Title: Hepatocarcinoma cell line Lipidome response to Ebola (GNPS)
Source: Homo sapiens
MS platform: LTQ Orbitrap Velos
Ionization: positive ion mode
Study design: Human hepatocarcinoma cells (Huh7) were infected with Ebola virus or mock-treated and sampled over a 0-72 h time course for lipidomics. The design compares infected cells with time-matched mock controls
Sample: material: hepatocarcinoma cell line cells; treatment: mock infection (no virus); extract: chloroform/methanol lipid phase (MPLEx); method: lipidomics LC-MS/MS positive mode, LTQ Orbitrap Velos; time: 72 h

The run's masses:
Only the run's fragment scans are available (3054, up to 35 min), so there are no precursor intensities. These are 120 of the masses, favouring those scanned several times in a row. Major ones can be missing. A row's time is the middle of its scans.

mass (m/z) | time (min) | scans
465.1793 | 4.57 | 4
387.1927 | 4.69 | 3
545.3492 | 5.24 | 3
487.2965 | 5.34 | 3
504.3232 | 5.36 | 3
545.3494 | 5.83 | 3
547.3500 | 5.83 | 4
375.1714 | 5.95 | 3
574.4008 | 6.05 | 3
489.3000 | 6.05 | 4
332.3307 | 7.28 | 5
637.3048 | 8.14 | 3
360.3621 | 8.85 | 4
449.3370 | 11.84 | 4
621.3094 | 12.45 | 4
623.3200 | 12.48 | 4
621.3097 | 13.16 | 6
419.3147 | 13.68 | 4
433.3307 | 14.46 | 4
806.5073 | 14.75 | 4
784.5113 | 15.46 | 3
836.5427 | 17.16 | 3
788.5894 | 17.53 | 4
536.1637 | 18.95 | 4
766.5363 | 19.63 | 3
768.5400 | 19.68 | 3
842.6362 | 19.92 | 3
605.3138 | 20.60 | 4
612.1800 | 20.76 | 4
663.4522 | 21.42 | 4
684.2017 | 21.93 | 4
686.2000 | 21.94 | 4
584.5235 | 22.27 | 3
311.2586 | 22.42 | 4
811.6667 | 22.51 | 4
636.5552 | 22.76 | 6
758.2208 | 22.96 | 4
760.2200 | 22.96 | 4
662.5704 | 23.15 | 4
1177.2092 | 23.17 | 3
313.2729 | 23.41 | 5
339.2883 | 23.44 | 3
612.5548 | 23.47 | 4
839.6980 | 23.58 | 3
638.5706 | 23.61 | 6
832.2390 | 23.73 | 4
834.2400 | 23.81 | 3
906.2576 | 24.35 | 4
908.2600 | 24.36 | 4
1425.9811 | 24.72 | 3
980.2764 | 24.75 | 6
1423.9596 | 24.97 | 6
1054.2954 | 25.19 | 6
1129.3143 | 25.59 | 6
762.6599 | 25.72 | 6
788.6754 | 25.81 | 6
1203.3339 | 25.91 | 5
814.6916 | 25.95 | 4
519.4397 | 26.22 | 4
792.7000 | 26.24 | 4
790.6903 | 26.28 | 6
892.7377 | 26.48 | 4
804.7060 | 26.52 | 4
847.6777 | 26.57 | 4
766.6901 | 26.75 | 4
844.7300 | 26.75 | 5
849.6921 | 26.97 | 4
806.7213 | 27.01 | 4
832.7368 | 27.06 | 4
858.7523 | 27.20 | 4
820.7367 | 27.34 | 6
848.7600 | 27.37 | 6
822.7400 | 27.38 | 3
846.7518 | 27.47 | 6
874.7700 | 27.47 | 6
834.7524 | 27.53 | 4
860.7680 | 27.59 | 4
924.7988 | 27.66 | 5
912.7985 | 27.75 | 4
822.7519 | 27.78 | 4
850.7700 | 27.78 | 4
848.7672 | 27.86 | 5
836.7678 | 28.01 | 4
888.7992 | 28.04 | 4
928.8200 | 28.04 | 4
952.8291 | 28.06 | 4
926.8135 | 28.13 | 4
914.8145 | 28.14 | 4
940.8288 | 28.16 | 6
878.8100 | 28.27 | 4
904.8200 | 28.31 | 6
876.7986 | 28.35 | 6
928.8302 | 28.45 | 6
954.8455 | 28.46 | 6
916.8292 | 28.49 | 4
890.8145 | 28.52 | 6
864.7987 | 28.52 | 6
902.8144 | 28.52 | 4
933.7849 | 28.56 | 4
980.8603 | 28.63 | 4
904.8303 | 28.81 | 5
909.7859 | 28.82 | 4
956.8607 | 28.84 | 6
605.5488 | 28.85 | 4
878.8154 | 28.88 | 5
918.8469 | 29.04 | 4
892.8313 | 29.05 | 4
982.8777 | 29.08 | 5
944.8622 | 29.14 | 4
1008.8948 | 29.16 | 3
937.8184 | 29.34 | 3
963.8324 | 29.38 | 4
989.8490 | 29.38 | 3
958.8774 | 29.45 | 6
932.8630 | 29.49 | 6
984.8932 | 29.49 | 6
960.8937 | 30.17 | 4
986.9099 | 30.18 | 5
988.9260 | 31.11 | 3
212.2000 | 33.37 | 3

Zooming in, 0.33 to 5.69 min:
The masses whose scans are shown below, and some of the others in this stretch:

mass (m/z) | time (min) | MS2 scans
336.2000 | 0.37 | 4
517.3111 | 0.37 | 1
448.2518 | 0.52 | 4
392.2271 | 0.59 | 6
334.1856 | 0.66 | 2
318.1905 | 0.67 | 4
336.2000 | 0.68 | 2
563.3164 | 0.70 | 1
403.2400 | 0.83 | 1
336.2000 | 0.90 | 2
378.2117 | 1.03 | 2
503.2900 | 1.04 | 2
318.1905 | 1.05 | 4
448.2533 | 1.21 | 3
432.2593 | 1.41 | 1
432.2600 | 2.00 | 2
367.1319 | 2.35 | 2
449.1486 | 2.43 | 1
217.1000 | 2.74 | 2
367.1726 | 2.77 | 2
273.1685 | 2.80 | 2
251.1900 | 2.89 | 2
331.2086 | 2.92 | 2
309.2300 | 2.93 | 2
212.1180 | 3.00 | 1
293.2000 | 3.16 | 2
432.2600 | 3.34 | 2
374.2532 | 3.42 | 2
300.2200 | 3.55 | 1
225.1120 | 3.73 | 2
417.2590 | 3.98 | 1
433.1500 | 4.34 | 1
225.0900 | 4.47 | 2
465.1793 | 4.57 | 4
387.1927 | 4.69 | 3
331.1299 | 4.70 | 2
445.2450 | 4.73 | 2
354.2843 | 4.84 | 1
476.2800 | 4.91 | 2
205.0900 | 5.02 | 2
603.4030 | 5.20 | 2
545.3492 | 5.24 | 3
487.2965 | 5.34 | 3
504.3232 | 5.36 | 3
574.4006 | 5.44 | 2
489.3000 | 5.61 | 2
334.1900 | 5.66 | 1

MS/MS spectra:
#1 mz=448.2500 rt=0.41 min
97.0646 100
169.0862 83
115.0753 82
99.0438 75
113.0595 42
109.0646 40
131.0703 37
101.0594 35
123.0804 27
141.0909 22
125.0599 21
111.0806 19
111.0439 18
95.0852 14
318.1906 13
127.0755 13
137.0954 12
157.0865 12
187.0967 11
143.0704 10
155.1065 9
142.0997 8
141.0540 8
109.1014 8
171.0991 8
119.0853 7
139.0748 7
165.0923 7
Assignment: Small ions: 157.0865 C8H13O3+, 155.1065 C9H15O2+, 143.0704 C7H11O3+, 141.0909 C8H13O2+, 131.0703 C6H11O3+, 127.0755 C7H11O2+, 125.0599 C7H9O2+, 123.0804 C8H11O+, 119.0853 C9H11+, 115.0753 C6H11O2+, 113.0595 C6H9O2+, 111.0806 C7H11O+, 111.0439 C6H7O2+, 109.1014 C8H13+, 109.0646 C7H9O+, 99.0438 C5H7O2+, 97.0646 C6H9O+, 95.0852 C7H11+. Tentative formulas, best first: C25H38NO4S+ 0.50. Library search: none.

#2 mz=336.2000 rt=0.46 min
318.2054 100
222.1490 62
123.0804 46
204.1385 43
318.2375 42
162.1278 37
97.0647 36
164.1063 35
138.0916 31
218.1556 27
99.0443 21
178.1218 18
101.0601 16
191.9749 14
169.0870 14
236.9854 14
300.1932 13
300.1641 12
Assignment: Ion formula probably C15H30NO7+. The call may need more than this one scan.
Peak assignments:
97.0647 = C6H9O+
99.0443 = C5H7O2+
101.0601 = C5H9O2+
123.0804 = C8H11O+
162.1278 = C11H16N+
164.1063 = C10H14NO+
178.1218 = C11H16NO+
204.1385 = C13H18NO+
222.1490 = C13H20NO2+

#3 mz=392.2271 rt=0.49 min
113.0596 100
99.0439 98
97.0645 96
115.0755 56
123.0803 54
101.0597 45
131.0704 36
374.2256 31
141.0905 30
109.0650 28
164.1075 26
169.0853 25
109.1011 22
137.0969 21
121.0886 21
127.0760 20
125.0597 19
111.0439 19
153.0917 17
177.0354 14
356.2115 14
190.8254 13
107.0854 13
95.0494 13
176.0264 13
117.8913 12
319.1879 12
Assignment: Ion formula probably C18H34NO8+.
Peak assignments:
95.0494 = C6H7O+
97.0645 = C6H9O+
99.0439 = C5H7O2+
101.0597 = C5H9O2+
107.0854 = C8H11+
109.0650 = C7H9O+
109.1011 = C8H13+
111.0439 = C6H7O2+
113.0596 = C6H9O2+
115.0755 = C6H11O2+
123.0803 = C8H11O+
125.0597 = C7H9O2+
127.0760 = C7H11O2+
131.0704 = C6H11O3+
137.0969 = C9H13O+
141.0905 = C8H13O2+
153.0917 = C9H13O2+
164.1075 = C10H14NO+
169.0853 = C9H13O3+

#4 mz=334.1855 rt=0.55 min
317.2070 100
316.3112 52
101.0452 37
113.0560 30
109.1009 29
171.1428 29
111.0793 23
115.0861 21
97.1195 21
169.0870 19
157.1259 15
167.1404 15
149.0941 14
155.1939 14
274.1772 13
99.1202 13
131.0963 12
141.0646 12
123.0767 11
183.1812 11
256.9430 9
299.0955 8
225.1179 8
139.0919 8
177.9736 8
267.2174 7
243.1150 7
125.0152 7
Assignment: Small ions: 115.0861 C5H11N2O+, 109.1009 C8H13+. Formula: undetermined. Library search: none.

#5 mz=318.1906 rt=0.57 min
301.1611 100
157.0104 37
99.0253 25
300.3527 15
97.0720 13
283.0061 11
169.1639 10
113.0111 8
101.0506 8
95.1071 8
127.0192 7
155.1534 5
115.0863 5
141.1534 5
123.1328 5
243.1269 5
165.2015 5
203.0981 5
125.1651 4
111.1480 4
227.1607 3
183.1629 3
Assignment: Ion formula C15H28NO6+; adduct and structure open. This scan alone may not settle the call.

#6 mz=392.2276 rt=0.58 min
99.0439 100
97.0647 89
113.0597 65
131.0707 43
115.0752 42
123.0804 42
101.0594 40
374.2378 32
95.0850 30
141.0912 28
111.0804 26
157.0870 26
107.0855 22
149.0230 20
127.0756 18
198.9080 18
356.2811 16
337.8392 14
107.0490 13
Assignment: Ion formula probably C18H34NO8+.
Peak assignments:
95.0850 = C7H11+
97.0647 = C6H9O+
99.0439 = C5H7O2+
101.0594 = C5H9O2+
107.0490 = C7H7O+
107.0855 = C8H11+
111.0804 = C7H11O+
113.0597 = C6H9O2+
115.0752 = C6H11O2+
123.0804 = C8H11O+
127.0756 = C7H11O2+
131.0707 = C6H11O3+
141.0912 = C8H13O2+
149.0230 = C8H5O3+

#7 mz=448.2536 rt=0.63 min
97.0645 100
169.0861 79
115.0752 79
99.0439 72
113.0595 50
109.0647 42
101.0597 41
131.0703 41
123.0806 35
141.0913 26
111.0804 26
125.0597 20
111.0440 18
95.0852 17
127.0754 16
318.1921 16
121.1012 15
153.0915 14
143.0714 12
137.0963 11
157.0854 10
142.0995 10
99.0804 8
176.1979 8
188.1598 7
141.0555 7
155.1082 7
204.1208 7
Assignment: Ion formula probably C21H38NO9+.
Peak assignments:
95.0852 = C7H11+
97.0645 = C6H9O+
99.0439 = C5H7O2+
99.0804 = C6H11O+
101.0597 = C5H9O2+
109.0647 = C7H9O+
111.0440 = C6H7O2+
111.0804 = C7H11O+
113.0595 = C6H9O2+
115.0752 = C6H11O2+
121.1012 = C9H13+
123.0806 = C8H11O+
125.0597 = C7H9O2+
127.0754 = C7H11O2+
131.0703 = C6H11O3+
137.0963 = C9H13O+
141.0555 = C7H9O3+
141.0913 = C8H13O2+
153.0915 = C9H13O2+
157.0854 = C8H13O3+
169.0861 = C9H13O3+
318.1921 = C15H28NO6+ (loss of C6H10O3)

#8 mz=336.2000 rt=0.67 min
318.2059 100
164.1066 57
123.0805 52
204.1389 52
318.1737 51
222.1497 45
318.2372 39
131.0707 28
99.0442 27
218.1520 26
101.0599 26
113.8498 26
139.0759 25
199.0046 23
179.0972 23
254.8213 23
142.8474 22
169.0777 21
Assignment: Small ions: 139.0759 C8H11O2+, 131.0707 C6H11O3+, 123.0805 C8H11O+, 101.0599 C5H9O2+, 99.0442 C5H7O2+. Formula: undetermined. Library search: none.

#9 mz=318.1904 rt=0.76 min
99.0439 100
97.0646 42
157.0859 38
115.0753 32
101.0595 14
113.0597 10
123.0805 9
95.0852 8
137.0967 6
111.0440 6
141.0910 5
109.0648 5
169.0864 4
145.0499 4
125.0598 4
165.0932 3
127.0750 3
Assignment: C15H28NO6+; most likely C15H24O6 as [M+NH4]+. No structure assigned.
Structure candidates for C15H24O6 [M+NH4]+, most likely first:
CC=COC1C(C2COC(C)(C)O2)OC2OC(C)(C)OC21: 0.11
other: 0.89
Peak assignments:
95.0852 = C7H11+
97.0646 = C6H9O+
99.0439 = C5H7O2+
101.0595 = C5H9O2+
109.0648 = C7H9O+
111.0440 = C6H7O2+
113.0597 = C6H9O2+
115.0753 = C6H11O2+
123.0805 = C8H11O+ (loss of C7H17NO5)
137.0967 = C9H13O+ (loss of C6H15NO5)
141.0910 = C8H13O2+ (loss of C7H15NO4)
145.0499 = C6H9O4+ (loss of C9H19NO2)
157.0859 = C8H13O3+ (loss of C7H15NO3)
169.0864 = C9H13O3+ (loss of C6H15NO3)

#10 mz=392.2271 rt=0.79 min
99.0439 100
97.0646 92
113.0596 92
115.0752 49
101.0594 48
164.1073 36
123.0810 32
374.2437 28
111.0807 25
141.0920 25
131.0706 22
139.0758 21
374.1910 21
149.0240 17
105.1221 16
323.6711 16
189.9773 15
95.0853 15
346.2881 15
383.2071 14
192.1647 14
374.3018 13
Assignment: Tentative formulas, best first: C18H34NO8+ 0.77. Top candidate: [M+NH4]+ of C18H30O8. Assuming C18H34NO8+: assigned product ions: 164.1073 C10H14NO+, 149.0240 C8H5O3+, 139.0758 C8H11O2+, 131.0706 C6H11O3+, 123.0810 C8H11O+, 115.0752 C6H11O2+, 113.0596 C6H9O2+, 111.0807 C7H11O+, 101.0594 C5H9O2+, 99.0439 C5H7O2+, 97.0646 C6H9O+, 95.0853 C7H11+. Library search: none.

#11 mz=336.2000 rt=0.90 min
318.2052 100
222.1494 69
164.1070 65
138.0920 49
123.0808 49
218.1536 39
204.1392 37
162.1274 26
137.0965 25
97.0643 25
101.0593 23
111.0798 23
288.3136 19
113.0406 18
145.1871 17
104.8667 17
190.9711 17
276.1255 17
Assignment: Small ions: 164.1070 C10H14NO+, 162.1274 C11H16N+, 138.0920 C8H12NO+, 137.0965 C9H13O+, 123.0808 C8H11O+. Formula: undetermined. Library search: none.

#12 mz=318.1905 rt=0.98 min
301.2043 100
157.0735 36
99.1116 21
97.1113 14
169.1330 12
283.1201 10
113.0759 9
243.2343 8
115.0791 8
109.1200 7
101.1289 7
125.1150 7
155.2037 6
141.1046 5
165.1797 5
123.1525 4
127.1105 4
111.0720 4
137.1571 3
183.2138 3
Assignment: Ion formula C15H28NO6+; adduct and structure open. This scan alone may not settle the call. Much of the strong signal is not assigned to this ion.

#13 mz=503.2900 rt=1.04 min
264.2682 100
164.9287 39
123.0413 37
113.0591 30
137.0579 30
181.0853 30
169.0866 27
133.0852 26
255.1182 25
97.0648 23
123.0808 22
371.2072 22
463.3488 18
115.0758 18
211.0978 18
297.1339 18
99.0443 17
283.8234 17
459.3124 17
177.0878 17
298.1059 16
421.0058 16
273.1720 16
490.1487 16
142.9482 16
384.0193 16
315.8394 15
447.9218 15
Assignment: Small ions: 169.0866 C9H13O3+, 123.0808 C8H11O+, 115.0758 C6H11O2+, 99.0443 C5H7O2+, 97.0648 C6H9O+. Formula: undetermined. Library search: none.

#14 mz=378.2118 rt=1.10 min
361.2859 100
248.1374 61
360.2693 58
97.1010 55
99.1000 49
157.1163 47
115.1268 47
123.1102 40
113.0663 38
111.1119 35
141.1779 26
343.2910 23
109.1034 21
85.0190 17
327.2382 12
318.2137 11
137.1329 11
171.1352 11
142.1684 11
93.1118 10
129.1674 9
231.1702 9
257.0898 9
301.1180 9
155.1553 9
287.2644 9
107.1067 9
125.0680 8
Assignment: Small ions: 137.1329 C10H17+, 97.1010 C7H13+. Formula: undetermined. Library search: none.

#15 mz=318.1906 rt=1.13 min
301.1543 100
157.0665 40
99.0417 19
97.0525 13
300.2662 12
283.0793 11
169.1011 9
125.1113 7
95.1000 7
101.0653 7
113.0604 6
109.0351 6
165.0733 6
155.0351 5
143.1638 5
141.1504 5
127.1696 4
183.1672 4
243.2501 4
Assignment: Ion formula C15H28NO6+; adduct and structure open. This scan alone may not settle the call.

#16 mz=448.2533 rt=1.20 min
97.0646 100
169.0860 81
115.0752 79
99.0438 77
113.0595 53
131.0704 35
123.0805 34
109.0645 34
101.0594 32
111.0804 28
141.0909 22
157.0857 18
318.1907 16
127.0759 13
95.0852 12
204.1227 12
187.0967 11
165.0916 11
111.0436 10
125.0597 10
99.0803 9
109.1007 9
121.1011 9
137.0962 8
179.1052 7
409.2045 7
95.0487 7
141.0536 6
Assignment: Ion formula probably C21H38NO9+.
Peak assignments:
95.0487 = C6H7O+
95.0852 = C7H11+
97.0646 = C6H9O+
99.0438 = C5H7O2+
99.0803 = C6H11O+
101.0594 = C5H9O2+
109.0645 = C7H9O+
109.1007 = C8H13+
111.0436 = C6H7O2+
111.0804 = C7H11O+
113.0595 = C6H9O2+
115.0752 = C6H11O2+
121.1011 = C9H13+
123.0805 = C8H11O+
125.0597 = C7H9O2+
127.0759 = C7H11O2+
131.0704 = C6H11O3+
137.0962 = C9H13O+
141.0909 = C8H13O2+
157.0857 = C8H13O3+
165.0916 = C10H13O2+
169.0860 = C9H13O3+
187.0967 = C9H15O4+
204.1227 = C9H18NO4+
318.1907 = C15H28NO6+ (loss of C6H10O3)

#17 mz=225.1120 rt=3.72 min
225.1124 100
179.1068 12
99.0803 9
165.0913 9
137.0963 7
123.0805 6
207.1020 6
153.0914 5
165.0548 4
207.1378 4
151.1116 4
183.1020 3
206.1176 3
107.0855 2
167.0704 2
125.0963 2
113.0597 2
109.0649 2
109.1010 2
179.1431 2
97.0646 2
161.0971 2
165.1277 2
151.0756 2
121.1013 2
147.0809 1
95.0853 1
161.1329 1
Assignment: C12H17O4+; most likely C12H16O4 as [M+H]+. No structure assigned.
Peak assignments:
95.0853 = C7H11+ (loss of C5H6O4)
97.0646 = C6H9O+ (loss of C6H8O3)
99.0803 = C6H11O+ (loss of C6H6O3)
107.0855 = C8H11+ (loss of C4H6O4)
109.0649 = C7H9O+ (loss of C5H8O3)
109.1010 = C8H13+ (loss of C4H4O4)
113.0597 = C6H9O2+ (loss of C6H8O2)
121.1013 = C9H13+ (loss of C3H4O4)
123.0805 = C8H11O+ (loss of C4H6O3)
125.0963 = C8H13O+ (loss of C4H4O3)
137.0963 = C9H13O+ (loss of C3H4O3)
147.0809 = C10H11O+ (loss of C2H6O3)
151.0756 = C9H11O2+ (loss of C3H6O2)
151.1116 = C10H15O+ (loss of C2H2O3)
153.0914 = C9H13O2+ (loss of C3H4O2)
165.0548 = C9H9O3+ (loss of C3H8O)
165.0913 = C10H13O2+ (loss of C2H4O2)
167.0704 = C9H11O3+ (loss of C3H6O)
179.1068 = C11H15O2+ (loss of CH2O2)
183.1020 = C10H15O3+ (loss of C2H2O)
207.1020 = C12H15O3+ (loss of H2O)
225.1124 = C12H17O4+ (precursor)

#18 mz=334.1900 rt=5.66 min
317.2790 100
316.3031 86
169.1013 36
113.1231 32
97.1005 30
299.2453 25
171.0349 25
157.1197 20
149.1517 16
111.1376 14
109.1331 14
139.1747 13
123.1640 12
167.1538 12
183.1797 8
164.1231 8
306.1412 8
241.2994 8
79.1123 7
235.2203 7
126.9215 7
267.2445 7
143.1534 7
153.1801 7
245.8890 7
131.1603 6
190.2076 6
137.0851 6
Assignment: Small ions: 169.1013 C13H13+, 167.1538 C10H19N2+, 97.1005 C7H13+. Formula: undetermined. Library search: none.

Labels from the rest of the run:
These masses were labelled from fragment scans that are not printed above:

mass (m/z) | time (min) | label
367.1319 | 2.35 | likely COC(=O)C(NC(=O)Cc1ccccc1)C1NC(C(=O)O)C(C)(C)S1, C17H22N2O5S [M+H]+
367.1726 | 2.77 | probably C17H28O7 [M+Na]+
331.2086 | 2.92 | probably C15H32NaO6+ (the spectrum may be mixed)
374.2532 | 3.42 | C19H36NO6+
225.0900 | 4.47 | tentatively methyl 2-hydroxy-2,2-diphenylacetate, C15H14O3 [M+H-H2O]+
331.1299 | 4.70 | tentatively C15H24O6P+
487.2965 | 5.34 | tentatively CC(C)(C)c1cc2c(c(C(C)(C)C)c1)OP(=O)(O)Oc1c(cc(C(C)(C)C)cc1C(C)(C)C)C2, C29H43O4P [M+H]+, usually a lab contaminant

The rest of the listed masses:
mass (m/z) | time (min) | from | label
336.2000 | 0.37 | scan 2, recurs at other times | tentatively C15H30NO7+ (perhaps background, or a peak's tail)
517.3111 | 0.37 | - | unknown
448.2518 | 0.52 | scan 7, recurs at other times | tentatively C21H38NO9+ (perhaps background, or a peak's tail)
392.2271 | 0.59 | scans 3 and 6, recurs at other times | tentatively C18H34NO8+ (perhaps background, or a peak's tail)
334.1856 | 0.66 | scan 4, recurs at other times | unknown (perhaps background, or a peak's tail)
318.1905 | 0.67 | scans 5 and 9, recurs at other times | probably C15H24O6 [M+NH4]+ (perhaps background, or a peak's tail)
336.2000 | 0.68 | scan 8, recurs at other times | unknown (perhaps background, or a peak's tail)
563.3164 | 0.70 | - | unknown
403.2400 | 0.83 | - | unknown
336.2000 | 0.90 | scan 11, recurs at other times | unknown (perhaps background, or a peak's tail)
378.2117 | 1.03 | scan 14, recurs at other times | unknown (perhaps background, or a peak's tail)
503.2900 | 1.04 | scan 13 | unknown
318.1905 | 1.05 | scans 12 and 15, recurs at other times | probably C15H28NO6+ (the spectrum may be mixed) (perhaps background, or a peak's tail)
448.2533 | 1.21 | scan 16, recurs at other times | tentatively C21H38NO9+ (perhaps background, or a peak's tail)
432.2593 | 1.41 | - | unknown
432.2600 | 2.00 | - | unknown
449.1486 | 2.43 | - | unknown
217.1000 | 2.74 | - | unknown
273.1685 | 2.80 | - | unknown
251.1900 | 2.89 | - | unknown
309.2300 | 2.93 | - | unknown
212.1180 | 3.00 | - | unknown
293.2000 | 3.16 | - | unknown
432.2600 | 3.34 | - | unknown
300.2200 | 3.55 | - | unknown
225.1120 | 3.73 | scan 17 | probably C12H16O4 [M+H]+
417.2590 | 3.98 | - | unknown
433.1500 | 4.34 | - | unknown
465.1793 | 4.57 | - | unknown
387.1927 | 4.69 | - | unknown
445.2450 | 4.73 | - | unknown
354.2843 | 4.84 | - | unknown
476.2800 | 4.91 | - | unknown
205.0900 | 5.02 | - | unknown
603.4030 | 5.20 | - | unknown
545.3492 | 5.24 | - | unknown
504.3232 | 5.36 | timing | probably [M+NH4]+ of the molecule that gives 487.2965 (C29H43O4P), usually a lab contaminant
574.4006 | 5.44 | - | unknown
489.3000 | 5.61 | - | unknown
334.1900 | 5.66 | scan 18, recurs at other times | unknown (perhaps background, or a peak's tail)

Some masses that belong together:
- At 5.34 min, 2 masses probably come from one molecule, tentatively CC(C)(C)c1cc2c(c(C(C)(C)C)c1)OP(=O)(O)Oc1c(cc(C(C)(C)C)cc1C(C)(C)C)C2 (C29H43O4P), usually a lab contaminant: 487.2965 [M+H]+ and 504.3232 [M+NH4]+.